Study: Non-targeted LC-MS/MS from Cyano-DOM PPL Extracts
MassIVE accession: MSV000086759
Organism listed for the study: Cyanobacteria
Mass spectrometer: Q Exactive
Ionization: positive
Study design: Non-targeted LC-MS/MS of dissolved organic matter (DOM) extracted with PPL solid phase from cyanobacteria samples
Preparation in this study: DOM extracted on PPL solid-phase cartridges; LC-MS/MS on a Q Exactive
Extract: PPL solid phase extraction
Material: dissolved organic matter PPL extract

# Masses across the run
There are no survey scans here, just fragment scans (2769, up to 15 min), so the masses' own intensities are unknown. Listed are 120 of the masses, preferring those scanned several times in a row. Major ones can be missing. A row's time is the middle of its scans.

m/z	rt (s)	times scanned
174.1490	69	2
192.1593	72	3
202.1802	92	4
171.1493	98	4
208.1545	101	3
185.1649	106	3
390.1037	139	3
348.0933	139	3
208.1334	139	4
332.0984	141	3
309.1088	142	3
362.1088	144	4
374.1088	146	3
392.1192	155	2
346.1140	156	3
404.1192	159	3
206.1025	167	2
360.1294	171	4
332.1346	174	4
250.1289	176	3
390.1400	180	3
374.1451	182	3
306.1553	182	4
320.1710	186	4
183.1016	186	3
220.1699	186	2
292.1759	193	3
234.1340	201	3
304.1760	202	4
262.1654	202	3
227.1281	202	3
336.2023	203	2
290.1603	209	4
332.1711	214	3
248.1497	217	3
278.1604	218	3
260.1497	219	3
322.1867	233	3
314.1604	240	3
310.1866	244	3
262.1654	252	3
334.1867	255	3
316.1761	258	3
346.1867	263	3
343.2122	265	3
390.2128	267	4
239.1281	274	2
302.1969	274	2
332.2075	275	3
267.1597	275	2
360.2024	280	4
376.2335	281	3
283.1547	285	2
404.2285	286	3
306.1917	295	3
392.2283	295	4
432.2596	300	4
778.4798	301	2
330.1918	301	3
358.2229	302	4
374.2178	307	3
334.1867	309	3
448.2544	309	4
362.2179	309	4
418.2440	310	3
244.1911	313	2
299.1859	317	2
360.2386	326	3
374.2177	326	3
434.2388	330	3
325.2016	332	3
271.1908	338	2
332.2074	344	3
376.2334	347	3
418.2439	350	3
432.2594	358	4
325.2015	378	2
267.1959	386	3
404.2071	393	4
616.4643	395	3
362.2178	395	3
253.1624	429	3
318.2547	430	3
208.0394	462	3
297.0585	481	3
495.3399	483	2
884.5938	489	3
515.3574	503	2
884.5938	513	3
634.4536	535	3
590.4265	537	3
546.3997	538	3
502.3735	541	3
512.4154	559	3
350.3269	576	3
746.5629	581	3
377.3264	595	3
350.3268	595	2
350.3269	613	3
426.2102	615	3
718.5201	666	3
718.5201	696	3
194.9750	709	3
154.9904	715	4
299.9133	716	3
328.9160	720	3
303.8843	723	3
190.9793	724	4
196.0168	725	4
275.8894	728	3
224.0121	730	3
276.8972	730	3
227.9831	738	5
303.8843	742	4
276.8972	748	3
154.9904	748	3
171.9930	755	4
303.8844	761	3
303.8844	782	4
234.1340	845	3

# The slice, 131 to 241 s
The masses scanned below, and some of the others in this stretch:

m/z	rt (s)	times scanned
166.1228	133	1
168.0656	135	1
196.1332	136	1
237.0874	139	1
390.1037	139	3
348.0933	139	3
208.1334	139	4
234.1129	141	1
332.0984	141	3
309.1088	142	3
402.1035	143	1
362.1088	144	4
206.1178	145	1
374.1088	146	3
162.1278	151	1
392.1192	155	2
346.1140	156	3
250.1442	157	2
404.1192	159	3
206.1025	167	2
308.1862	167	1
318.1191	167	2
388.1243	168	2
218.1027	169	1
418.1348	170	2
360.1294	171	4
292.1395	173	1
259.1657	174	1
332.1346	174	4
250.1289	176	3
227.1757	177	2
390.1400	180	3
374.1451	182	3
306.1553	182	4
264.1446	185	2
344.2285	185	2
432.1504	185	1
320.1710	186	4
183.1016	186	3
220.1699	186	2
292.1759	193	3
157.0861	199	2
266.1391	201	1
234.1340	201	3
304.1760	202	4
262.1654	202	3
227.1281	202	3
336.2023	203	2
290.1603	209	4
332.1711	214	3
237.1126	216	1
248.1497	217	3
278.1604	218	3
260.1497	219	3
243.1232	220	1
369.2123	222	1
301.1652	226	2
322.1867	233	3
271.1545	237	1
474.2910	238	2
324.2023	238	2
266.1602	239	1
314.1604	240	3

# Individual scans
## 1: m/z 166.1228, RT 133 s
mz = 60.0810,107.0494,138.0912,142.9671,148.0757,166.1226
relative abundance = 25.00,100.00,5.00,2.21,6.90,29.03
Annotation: The ion is C10H16NO+.
Peak formulas, by exact mass:
m/z 166.1226 C10H16NO+ (precursor)
m/z 138.0912 C8H12NO+ (C2H4 lost)
m/z 107.0494 C7H7O+ (C3H9N lost)
m/z 60.0810 C3H10N+

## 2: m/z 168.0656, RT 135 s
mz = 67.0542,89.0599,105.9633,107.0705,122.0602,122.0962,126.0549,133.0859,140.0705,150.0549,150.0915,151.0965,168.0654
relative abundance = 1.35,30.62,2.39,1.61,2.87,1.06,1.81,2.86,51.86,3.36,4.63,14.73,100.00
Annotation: C8H10NO3+; most likely C8H9NO3 as [M+H]+. No structure assigned.
Peak formulas, by exact mass:
m/z 168.0654 C8H10NO3+ (precursor)
m/z 150.0549 C8H8NO2+ (H2O lost)
m/z 140.0705 C7H10NO2+ (CO lost)
m/z 122.0602 C7H8NO+ (CH2O2 lost)

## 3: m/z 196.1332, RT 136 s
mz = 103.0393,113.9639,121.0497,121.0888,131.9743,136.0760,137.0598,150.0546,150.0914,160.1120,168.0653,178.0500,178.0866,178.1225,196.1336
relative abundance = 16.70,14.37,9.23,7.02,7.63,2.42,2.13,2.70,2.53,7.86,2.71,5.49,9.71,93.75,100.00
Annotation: The ion is C11H18NO2+.
Peak formulas, by exact mass:
m/z 196.1336 C11H18NO2+ (precursor)
m/z 178.1225 C11H16NO+ (H2O lost)
m/z 160.1120 C11H14N+ (2 H2O lost)

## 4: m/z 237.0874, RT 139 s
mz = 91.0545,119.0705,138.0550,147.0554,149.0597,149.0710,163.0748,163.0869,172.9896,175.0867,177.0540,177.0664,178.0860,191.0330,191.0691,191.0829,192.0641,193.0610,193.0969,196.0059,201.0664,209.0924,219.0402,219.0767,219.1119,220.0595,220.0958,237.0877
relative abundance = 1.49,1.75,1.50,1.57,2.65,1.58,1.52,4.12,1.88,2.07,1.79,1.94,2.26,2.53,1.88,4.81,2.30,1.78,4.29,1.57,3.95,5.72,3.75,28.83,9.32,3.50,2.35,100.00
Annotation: The ion is C11H13N2O4+.
Peak formulas, by exact mass:
m/z 237.0877 C11H13N2O4+ (precursor)
m/z 220.0595 C11H10NO4+ (NH3 lost)
m/z 219.0767 C11H11N2O3+ (H2O lost)
m/z 209.0924 C10H13N2O3+ (CO lost)
m/z 201.0664 C11H9N2O2+ (2 H2O lost)
m/z 193.0969 C10H13N2O2+ (CO2 lost)
m/z 193.0610 C9H9N2O3+ (C2H4O lost)
m/z 191.0829 C10H11N2O2+ (CH2O2 lost)
m/z 191.0330 C10H7O4+ (CH6N2 lost)
m/z 178.0860 C10H12NO2+ (CHNO2 lost)
m/z 177.0664 C9H9N2O2+ (C2H4O2 lost)
m/z 177.0540 C10H9O3+ (CH4N2O lost)
m/z 175.0867 C10H11N2O+ (CH2O3 lost)
m/z 163.0869 C9H11N2O+ (C2H2O3 lost)
m/z 163.0748 C10H11O2+ (CH2N2O2 lost)
m/z 149.0710 C8H9N2O+ (C3H4O3 lost)
m/z 149.0597 C9H9O2+ (C2H4N2O2 lost)
m/z 147.0554 C8H7N2O+ (C3H6O3 lost)
m/z 138.0550 C7H8NO2+ (C4H5NO2 lost)
m/z 91.0545 C7H7+

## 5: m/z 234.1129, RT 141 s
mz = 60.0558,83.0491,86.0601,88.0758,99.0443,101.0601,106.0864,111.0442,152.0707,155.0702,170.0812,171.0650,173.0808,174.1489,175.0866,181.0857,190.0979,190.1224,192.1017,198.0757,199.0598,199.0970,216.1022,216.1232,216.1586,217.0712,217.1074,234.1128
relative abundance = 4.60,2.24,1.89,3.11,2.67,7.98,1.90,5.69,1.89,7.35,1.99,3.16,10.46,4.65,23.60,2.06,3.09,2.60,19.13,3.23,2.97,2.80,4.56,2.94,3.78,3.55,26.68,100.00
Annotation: Best ion formula, uncertain: C13H16NO3+.

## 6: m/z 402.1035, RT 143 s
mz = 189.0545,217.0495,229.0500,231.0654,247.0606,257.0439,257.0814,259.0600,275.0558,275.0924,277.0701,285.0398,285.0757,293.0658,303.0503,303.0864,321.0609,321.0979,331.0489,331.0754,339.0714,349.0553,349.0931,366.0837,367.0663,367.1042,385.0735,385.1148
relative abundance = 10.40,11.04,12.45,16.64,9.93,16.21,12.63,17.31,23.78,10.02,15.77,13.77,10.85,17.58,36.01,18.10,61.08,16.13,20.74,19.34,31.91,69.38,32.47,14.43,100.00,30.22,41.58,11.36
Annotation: C16H20NO11+; most likely C16H16O11 as [M+NH4]+. No structure assigned.
Peak formulas, by exact mass:
m/z 367.0663 C16H15O10+ (H2O + NH3 lost)
m/z 366.0837 C16H16NO9+ (2 H2O lost)
m/z 349.0553 C16H13O9+ (2 H2O + NH3 lost)
m/z 339.0714 C15H15O9+ (CH5NO2 lost)
m/z 321.0609 C15H13O8+
m/z 303.0503 C15H11O7+
m/z 293.0658 C14H13O7+
m/z 285.0398 C15H9O6+
m/z 277.0701 C14H13O6+
m/z 275.0924 C15H15O5+
m/z 275.0558 C14H11O6+
m/z 259.0600 C14H11O5+
m/z 257.0814 C15H13O4+
m/z 257.0439 C14H9O5+
m/z 247.0606 C13H11O5+
m/z 231.0654 C13H11O4+
m/z 229.0500 C13H9O4+
m/z 217.0495 C12H9O4+
m/z 189.0545 C11H9O3+

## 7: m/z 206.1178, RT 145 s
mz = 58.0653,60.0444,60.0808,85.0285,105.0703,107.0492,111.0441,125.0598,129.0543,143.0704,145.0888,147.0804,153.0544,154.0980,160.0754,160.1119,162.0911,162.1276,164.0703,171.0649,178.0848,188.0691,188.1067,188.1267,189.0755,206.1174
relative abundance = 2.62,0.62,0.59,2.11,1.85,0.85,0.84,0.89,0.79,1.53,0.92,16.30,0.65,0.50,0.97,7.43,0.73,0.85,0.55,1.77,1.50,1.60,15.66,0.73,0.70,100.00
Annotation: The ion is C12H16NO2+.
Peak formulas, by exact mass:
m/z 206.1174 C12H16NO2+ (precursor)
m/z 188.1067 C12H14NO+ (H2O lost)
m/z 162.1276 C11H16N+ (CO2 lost)
m/z 162.0911 C10H12NO+ (C2H4O lost)
m/z 160.1119 C11H14N+ (CH2O2 lost)
m/z 160.0754 C10H10NO+ (C2H6O lost)
m/z 147.0804 C10H11O+ (C2H5NO lost)
m/z 125.0598 C7H9O2+ (C5H7N lost)
m/z 111.0441 C6H7O2+ (C6H9N lost)
m/z 107.0492 C7H7O+ (C5H9NO lost)
m/z 105.0703 C8H9+
m/z 85.0285 C4H5O2+
m/z 58.0653 C3H8N+

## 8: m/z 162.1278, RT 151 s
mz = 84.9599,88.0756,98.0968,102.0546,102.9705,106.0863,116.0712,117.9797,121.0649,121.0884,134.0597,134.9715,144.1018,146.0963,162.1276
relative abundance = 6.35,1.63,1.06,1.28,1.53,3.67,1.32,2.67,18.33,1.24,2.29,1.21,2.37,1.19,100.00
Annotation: By mass alone: 146.0963 C10H12N+. No formula scored well. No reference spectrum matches.

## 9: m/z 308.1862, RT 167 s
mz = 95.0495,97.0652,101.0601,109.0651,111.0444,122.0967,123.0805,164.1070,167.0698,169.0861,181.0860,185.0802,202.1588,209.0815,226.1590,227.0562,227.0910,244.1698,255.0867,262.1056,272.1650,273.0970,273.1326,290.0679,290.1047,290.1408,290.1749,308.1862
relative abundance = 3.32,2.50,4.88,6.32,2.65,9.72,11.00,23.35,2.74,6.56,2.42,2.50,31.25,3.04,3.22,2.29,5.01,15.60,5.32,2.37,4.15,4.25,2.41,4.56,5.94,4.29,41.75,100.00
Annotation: C17H26NO4+; most likely C17H25NO4 as [M+H]+. No structure assigned.
Peak formulas, by exact mass:
m/z 308.1862 C17H26NO4+ (precursor)
m/z 290.1749 C17H24NO3+ (H2O lost)
m/z 272.1650 C17H22NO2+ (2 H2O lost)
m/z 244.1698 C16H22NO+ (CH2O2 + H2O lost)
m/z 226.1590 C16H20N+
m/z 209.0815 C11H13O4+ (C6H13N lost)
m/z 202.1588 C14H20N+
m/z 185.0802 C9H13O4+
m/z 181.0860 C10H13O3+
m/z 169.0861 C9H13O3+
m/z 167.0698 C9H11O3+
m/z 164.1070 C10H14NO+
m/z 123.0805 C8H11O+
m/z 122.0967 C8H12N+
m/z 111.0444 C6H7O2+
m/z 109.0651 C7H9O+
m/z 101.0601 C5H9O2+
m/z 97.0652 C6H9O+
m/z 95.0495 C6H7O+

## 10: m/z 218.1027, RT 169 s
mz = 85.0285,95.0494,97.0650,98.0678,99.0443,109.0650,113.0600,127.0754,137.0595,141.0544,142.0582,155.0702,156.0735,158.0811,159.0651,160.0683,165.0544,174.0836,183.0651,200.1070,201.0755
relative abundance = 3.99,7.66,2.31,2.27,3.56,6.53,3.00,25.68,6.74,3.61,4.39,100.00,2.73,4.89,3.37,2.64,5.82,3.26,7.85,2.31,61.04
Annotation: C9H16NO5+; most likely C9H12O5 as [M+NH4]+. No structure assigned.
Peak formulas, by exact mass:
m/z 201.0755 C9H13O5+ (NH3 lost)
m/z 183.0651 C9H11O4+ (H2O + NH3 lost)
m/z 165.0544 C9H9O3+ (2 H2O + NH3 lost)
m/z 158.0811 C7H12NO3+ (C2H4O2 lost)
m/z 155.0702 C8H11O3+ (CH5NO2 lost)
m/z 137.0595 C8H9O2+
m/z 127.0754 C7H11O2+ (C2H5NO3 lost)
m/z 109.0650 C7H9O+
m/z 95.0494 C6H7O+

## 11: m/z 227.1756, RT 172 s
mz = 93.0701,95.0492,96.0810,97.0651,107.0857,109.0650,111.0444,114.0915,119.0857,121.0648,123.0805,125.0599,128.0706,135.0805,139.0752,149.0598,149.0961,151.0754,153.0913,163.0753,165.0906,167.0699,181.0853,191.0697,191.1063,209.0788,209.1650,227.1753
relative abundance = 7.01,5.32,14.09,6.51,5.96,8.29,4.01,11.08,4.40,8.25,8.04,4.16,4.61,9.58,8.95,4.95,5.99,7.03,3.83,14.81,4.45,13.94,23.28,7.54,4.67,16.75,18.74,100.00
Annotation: The ion is C12H23N2O2+. A better scan would help confirm this.
Peak formulas, by exact mass:
m/z 227.1753 C12H23N2O2+ (precursor)
m/z 209.1650 C12H21N2O+ (H2O lost)
m/z 153.0913 C9H13O2+ (C3H10N2 lost)
m/z 149.0961 C10H13O+
m/z 139.0752 C8H11O2+ (C4H12N2 lost)
m/z 135.0805 C9H11O+
m/z 128.0706 C6H10NO2+ (C6H13N lost)
m/z 125.0599 C7H9O2+
m/z 123.0805 C8H11O+
m/z 121.0648 C8H9O+
m/z 119.0857 C9H11+
m/z 114.0915 C6H12NO+
m/z 111.0444 C6H7O2+
m/z 109.0650 C7H9O+
m/z 107.0857 C8H11+
m/z 97.0651 C6H9O+
m/z 96.0810 C6H10N+
m/z 95.0492 C6H7O+
m/z 93.0701 C7H9+

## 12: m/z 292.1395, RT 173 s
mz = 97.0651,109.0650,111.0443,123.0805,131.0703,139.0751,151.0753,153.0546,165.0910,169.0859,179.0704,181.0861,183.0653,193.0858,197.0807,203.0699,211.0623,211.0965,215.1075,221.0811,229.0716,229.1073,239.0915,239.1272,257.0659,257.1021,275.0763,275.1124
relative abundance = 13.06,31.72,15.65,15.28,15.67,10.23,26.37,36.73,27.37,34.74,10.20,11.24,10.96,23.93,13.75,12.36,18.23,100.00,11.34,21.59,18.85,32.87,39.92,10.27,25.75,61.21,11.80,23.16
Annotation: C12H22NO7+; most likely C12H18O7 as [M+NH4]+. No structure assigned.
Peak formulas, by exact mass:
m/z 275.1124 C12H19O7+ (NH3 lost)
m/z 257.1021 C12H17O6+ (H2O + NH3 lost)
m/z 239.0915 C12H15O5+ (2 H2O + NH3 lost)
m/z 229.1073 C11H17O5+ (CH5NO2 lost)
m/z 229.0716 C10H13O6+
m/z 221.0811 C12H13O4+
m/z 211.0965 C11H15O4+
m/z 203.0699 C12H11O3+
m/z 197.0807 C10H13O4+
m/z 193.0858 C11H13O3+
m/z 183.0653 C9H11O4+
m/z 181.0861 C10H13O3+
m/z 179.0704 C10H11O3+
m/z 169.0859 C9H13O3+
m/z 165.0910 C10H13O2+
m/z 153.0546 C8H9O3+
m/z 151.0753 C9H11O2+
m/z 139.0751 C8H11O2+
m/z 131.0703 C6H11O3+
m/z 123.0805 C8H11O+
m/z 111.0443 C6H7O2+
m/z 109.0650 C7H9O+
m/z 97.0651 C6H9O+

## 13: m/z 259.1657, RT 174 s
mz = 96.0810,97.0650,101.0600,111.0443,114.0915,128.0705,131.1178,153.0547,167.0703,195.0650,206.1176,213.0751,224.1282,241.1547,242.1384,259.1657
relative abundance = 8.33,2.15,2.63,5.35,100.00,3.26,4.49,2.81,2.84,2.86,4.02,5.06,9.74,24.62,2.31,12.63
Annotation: C12H23N2O4+; most likely C12H22N2O4 as [M+H]+. No structure assigned. Likely class: Fatty Acyls.
Structure candidates for C12H22N2O4 [M+H]+, most likely first:
NC(=O)CCCCCNC(=O)CCCCC(=O)O (in silico) (0.15)
none of these (0.85)
Peak formulas, by exact mass:
m/z 259.1657 C12H23N2O4+ (precursor)
m/z 241.1547 C12H21N2O3+ (H2O lost)
m/z 224.1282 C12H18NO3+ (H2O + NH3 lost)
m/z 206.1176 C12H16NO2+ (2 H2O + NH3 lost)
m/z 131.1178 C6H15N2O+
m/z 114.0915 C6H12NO+
m/z 111.0443 C6H7O2+
m/z 96.0810 C6H10N+

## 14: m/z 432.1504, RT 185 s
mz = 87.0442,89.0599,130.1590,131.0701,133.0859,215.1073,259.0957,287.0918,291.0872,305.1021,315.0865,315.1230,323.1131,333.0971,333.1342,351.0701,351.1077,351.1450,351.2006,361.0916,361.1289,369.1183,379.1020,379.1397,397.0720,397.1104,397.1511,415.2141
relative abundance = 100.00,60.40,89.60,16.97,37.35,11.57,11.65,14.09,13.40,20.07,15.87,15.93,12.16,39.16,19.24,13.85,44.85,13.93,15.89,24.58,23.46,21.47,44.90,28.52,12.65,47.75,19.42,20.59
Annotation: The ion is C18H26NO11+.
Peak formulas, by exact mass:
m/z 397.1104 C18H21O10+ (H2O + NH3 lost)
m/z 379.1020 C18H19O9+ (2 H2O + NH3 lost)
m/z 369.1183 C17H21O9+ (CH5NO2 lost)
m/z 361.0916 C18H17O8+
m/z 351.1077 C17H19O8+
m/z 351.0701 C16H15O9+
m/z 333.0971 C17H17O7+
m/z 323.1131 C16H19O7+
m/z 315.0865 C17H15O6+
m/z 305.1021 C16H17O6+
m/z 291.0872 C15H15O6+
m/z 287.0918 C16H15O5+
m/z 259.0957 C15H15O4+
m/z 215.1073 C14H15O2+
m/z 133.0859 C6H13O3+
m/z 131.0701 C6H11O3+
m/z 89.0599 C4H9O2+
m/z 87.0442 C4H7O2+

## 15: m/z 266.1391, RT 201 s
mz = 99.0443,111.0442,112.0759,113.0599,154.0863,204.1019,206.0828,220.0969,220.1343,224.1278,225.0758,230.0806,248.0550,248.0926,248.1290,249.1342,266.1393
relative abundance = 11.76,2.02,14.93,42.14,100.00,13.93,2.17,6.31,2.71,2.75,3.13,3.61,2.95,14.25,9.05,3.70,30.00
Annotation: The ion is C14H20NO4+.
Peak formulas, by exact mass:
m/z 266.1393 C14H20NO4+ (precursor)
m/z 248.1290 C14H18NO3+ (H2O lost)
m/z 220.0969 C12H14NO3+ (C2H6O lost)
m/z 204.1019 C12H14NO2+ (C2H6O2 lost)
m/z 154.0863 C8H12NO2+
m/z 113.0599 C6H9O2+
m/z 112.0759 C6H10NO+
m/z 99.0443 C5H7O2+

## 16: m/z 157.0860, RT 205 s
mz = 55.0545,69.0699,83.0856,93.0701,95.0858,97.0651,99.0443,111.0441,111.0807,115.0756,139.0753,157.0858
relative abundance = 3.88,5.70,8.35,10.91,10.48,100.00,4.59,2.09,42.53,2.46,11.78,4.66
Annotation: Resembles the [M+H-H2O]+ spectrum of Monomethyl glutaric acid (COC(=O)CCCC(=O)O, m/z 129.0546); the precursor differs by +C2H4. That gives C8H13O3+. The link is tentative.
Peak formulas, by exact mass:
m/z 157.0858 C8H13O3+ (precursor)
m/z 139.0753 C8H11O2+ (H2O lost)
m/z 111.0807 C7H11O+ (CH2O2 lost)
m/z 111.0441 C6H7O2+ (C2H6O lost)
m/z 99.0443 C5H7O2+ (C3H6O lost)
m/z 97.0651 C6H9O+ (C2H4O2 lost)
m/z 95.0858 C7H11+ (CH2O3 lost)
m/z 93.0701 C7H9+ (CH2O2 + H2O lost)
m/z 83.0856 C6H11+ (C2H2O3 lost)
m/z 55.0545 C4H7+

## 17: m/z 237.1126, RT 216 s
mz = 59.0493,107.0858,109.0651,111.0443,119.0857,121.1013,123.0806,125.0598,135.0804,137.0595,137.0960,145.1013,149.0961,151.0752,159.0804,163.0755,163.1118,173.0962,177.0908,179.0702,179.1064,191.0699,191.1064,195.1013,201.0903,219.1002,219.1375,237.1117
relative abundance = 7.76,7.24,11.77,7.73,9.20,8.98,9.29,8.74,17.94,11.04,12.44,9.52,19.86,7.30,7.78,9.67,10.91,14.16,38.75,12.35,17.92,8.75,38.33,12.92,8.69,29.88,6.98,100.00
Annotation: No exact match. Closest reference: artemisinin, CC1CCC2C(C)C(=O)OC3OC4(C)CCC1C32OO4 ([M+H-H2O]+ 265.1434), shifted by -28.0313 (-C2H4). Ion formula C13H17O4+. The link is tentative.
Peak formulas, by exact mass:
m/z 237.1117 C13H17O4+ (precursor)
m/z 219.1002 C13H15O3+ (H2O lost)
m/z 201.0903 C13H13O2+ (2 H2O lost)
m/z 191.1064 C12H15O2+ (CH2O2 lost)
m/z 179.1064 C11H15O2+ (C2H2O2 lost)
m/z 179.0702 C10H11O3+ (C3H6O lost)
m/z 177.0908 C11H13O2+ (C2H4O2 lost)
m/z 173.0962 C12H13O+ (CH2O2 + H2O lost)
m/z 163.1118 C11H15O+ (C2H2O3 lost)
m/z 163.0755 C10H11O2+ (C3H6O2 lost)
m/z 159.0804 C11H11O+ (C2H6O3 lost)
m/z 151.0752 C9H11O2+ (C4H6O2 lost)
m/z 149.0961 C10H13O+ (C3H4O3 lost)
m/z 145.1013 C11H13+ (C2H4O4 lost)
m/z 137.0595 C8H9O2+
m/z 135.0804 C9H11O+
m/z 125.0598 C7H9O2+
m/z 123.0806 C8H11O+
m/z 121.1013 C9H13+
m/z 119.0857 C9H11+
m/z 109.0651 C7H9O+
m/z 107.0858 C8H11+

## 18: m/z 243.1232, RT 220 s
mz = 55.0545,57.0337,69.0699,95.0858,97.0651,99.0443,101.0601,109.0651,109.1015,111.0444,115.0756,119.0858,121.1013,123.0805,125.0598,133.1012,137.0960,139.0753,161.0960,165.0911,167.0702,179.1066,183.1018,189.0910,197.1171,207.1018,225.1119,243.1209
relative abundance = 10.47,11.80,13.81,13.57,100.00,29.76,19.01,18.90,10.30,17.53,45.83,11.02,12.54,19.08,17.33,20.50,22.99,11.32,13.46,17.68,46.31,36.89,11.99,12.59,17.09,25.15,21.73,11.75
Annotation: The ion is C12H19O5+.
Peak formulas, by exact mass:
m/z 243.1209 C12H19O5+ (precursor)
m/z 225.1119 C12H17O4+ (H2O lost)
m/z 207.1018 C12H15O3+ (2 H2O lost)
m/z 197.1171 C11H17O3+ (CH2O2 lost)
m/z 189.0910 C12H13O2+ (3 H2O lost)
m/z 183.1018 C10H15O3+ (C2H4O2 lost)
m/z 179.1066 C11H15O2+ (CH2O2 + H2O lost)
m/z 167.0702 C9H11O3+ (C3H8O2 lost)
m/z 165.0911 C10H13O2+ (C2H6O3 lost)
m/z 161.0960 C11H13O+
m/z 139.0753 C8H11O2+
m/z 137.0960 C9H13O+
m/z 133.1012 C10H13+
m/z 125.0598 C7H9O2+
m/z 123.0805 C8H11O+
m/z 121.1013 C9H13+
m/z 119.0858 C9H11+
m/z 115.0756 C6H11O2+
m/z 111.0444 C6H7O2+
m/z 109.1015 C8H13+
m/z 109.0651 C7H9O+
m/z 101.0601 C5H9O2+
m/z 99.0443 C5H7O2+
m/z 97.0651 C6H9O+
m/z 95.0858 C7H11+
m/z 69.0699 C5H9+
m/z 57.0337 C3H5O+
m/z 55.0545 C4H7+

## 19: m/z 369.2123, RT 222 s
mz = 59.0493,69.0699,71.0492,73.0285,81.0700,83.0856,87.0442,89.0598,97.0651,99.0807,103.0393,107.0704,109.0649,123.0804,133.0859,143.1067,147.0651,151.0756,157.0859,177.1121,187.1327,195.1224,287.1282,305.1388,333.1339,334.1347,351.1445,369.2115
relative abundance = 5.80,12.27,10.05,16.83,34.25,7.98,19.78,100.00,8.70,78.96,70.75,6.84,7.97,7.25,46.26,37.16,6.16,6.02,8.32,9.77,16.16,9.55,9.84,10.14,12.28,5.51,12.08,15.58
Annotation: C16H33O9+; most likely C16H32O9 as [M+H]+. No structure assigned.
Peak formulas, by exact mass:
m/z 369.2115 C16H33O9+ (precursor)
m/z 195.1224 C8H19O5+
m/z 187.1327 C10H19O3+
m/z 177.1121 C8H17O4+
m/z 157.0859 C8H13O3+
m/z 151.0756 C9H11O2+
m/z 147.0651 C6H11O4+
m/z 143.1067 C8H15O2+
m/z 133.0859 C6H13O3+
m/z 123.0804 C8H11O+
m/z 109.0649 C7H9O+
m/z 107.0704 C4H11O3+
m/z 103.0393 C4H7O3+
m/z 99.0807 C6H11O+
m/z 97.0651 C6H9O+
m/z 89.0598 C4H9O2+
m/z 87.0442 C4H7O2+
m/z 83.0856 C6H11+
m/z 81.0700 C6H9+
m/z 73.0285 C3H5O2+
m/z 71.0492 C4H7O+
m/z 69.0699 C5H9+
m/z 59.0493 C3H7O+

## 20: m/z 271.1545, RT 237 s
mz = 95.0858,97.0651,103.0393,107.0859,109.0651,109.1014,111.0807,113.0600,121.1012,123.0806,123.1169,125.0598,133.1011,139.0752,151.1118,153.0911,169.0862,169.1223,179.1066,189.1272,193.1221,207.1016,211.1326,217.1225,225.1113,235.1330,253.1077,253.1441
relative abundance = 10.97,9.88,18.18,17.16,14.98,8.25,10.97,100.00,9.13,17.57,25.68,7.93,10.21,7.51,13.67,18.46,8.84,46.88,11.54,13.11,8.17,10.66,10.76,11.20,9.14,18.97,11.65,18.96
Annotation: C14H23O5+; most likely C14H22O5 as [M+H]+. No structure assigned.
Peak formulas, by exact mass:
m/z 253.1441 C14H21O4+ (H2O lost)
m/z 235.1330 C14H19O3+ (2 H2O lost)
m/z 225.1113 C12H17O4+ (C2H6O lost)
m/z 217.1225 C14H17O2+ (3 H2O lost)
m/z 211.1326 C12H19O3+ (C2H4O2 lost)
m/z 207.1016 C12H15O3+
m/z 193.1221 C12H17O2+ (C2H6O3 lost)
m/z 189.1272 C13H17O+
m/z 179.1066 C11H15O2+ (C3H8O3 lost)
m/z 169.1223 C10H17O2+
m/z 169.0862 C9H13O3+
m/z 153.0911 C9H13O2+
m/z 151.1118 C10H15O+
m/z 139.0752 C8H11O2+
m/z 133.1011 C10H13+
m/z 125.0598 C7H9O2+
m/z 123.1169 C9H15+
m/z 123.0806 C8H11O+
m/z 121.1012 C9H13+
m/z 113.0600 C6H9O2+
m/z 111.0807 C7H11O+
m/z 109.1014 C8H13+
m/z 109.0651 C7H9O+
m/z 107.0859 C8H11+
m/z 103.0393 C4H7O3+
m/z 97.0651 C6H9O+
m/z 95.0858 C7H11+

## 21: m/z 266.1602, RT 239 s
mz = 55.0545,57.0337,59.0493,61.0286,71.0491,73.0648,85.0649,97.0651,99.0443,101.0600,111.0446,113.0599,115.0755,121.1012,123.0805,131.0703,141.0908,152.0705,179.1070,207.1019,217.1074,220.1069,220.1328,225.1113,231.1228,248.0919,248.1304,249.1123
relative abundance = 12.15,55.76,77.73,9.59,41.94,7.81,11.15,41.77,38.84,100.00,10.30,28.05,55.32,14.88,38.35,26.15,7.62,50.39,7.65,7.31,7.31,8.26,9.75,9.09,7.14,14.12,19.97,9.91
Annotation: The ion is C11H24NO6+.
Peak formulas, by exact mass:
m/z 231.1228 C11H19O5+ (H2O + NH3 lost)
m/z 217.1074 C10H17O5+
m/z 152.0705 C8H10NO2+
m/z 141.0908 C8H13O2+
m/z 131.0703 C6H11O3+
m/z 123.0805 C8H11O+
m/z 121.1012 C9H13+
m/z 115.0755 C6H11O2+
m/z 113.0599 C6H9O2+
m/z 111.0446 C6H7O2+
m/z 101.0600 C5H9O2+
m/z 99.0443 C5H7O2+
m/z 97.0651 C6H9O+
m/z 85.0649 C5H9O+
m/z 73.0648 C4H9O+
m/z 71.0491 C4H7O+
m/z 61.0286 C2H5O2+
m/z 59.0493 C3H7O+
m/z 57.0337 C3H5O+
m/z 55.0545 C4H7+

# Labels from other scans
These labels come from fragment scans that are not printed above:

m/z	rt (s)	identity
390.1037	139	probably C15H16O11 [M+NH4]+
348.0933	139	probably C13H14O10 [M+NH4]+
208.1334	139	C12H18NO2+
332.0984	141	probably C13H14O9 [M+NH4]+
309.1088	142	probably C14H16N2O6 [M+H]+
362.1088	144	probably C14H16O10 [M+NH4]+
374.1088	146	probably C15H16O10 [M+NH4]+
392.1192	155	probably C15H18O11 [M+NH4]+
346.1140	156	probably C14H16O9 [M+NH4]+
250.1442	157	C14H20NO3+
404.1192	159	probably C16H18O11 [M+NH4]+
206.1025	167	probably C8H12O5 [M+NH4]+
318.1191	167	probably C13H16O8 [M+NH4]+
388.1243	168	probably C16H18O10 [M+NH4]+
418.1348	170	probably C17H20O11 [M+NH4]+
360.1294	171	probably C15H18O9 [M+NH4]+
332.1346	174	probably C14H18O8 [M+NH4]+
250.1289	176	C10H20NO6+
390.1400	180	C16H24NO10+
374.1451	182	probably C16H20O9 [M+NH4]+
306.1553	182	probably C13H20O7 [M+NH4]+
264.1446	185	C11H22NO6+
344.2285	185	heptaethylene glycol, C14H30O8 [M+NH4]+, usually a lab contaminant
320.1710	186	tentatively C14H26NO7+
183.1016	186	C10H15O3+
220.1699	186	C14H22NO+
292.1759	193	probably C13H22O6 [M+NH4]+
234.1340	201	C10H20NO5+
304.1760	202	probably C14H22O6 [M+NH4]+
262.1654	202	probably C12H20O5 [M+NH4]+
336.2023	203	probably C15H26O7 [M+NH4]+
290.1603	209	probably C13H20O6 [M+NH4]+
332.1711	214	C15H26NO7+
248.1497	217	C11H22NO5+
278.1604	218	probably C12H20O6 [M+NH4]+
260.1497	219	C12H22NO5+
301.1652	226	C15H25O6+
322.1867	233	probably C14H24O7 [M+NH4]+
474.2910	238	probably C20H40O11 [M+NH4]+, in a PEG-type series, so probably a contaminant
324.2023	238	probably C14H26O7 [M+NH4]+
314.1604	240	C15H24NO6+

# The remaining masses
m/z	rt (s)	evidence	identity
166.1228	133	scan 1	C10H16NO+
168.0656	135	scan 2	probably C8H9NO3 [M+H]+
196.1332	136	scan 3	C11H18NO2+
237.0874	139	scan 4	C11H13N2O4+
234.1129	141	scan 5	tentatively C13H16NO3+
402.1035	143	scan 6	probably C16H16O11 [M+NH4]+
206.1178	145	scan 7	C12H16NO2+
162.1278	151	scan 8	unknown
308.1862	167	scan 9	probably C17H25NO4 [M+H]+
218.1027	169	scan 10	probably C9H12O5 [M+NH4]+
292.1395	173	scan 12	probably C12H18O7 [M+NH4]+
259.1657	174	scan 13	probably C12H22N2O4 [M+H]+
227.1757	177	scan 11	probably C12H23N2O2+
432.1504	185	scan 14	C18H26NO11+
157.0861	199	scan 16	C8H13O3+
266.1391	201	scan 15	C14H20NO4+
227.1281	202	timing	probably [M+H-H2O]+ of the molecule that gives 262.1654 (C12H20O5)
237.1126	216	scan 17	C13H17O4+
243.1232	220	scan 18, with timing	probably [M+H-H2O]+ of the molecule that gives 278.1604 (C12H20O6)
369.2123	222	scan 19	probably C16H32O9 [M+H]+
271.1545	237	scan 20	probably C14H22O5 [M+H]+
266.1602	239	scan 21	C11H24NO6+

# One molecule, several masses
- At 202 s, 2 masses probably come from one molecule, C12H20O5: 262.1654 [M+NH4]+ and 227.1281 [M+H-H2O]+.
- At 218 s, 2 masses probably come from one molecule, C12H20O6: 278.1604 [M+NH4]+ and 243.1232 [M+H-H2O]+.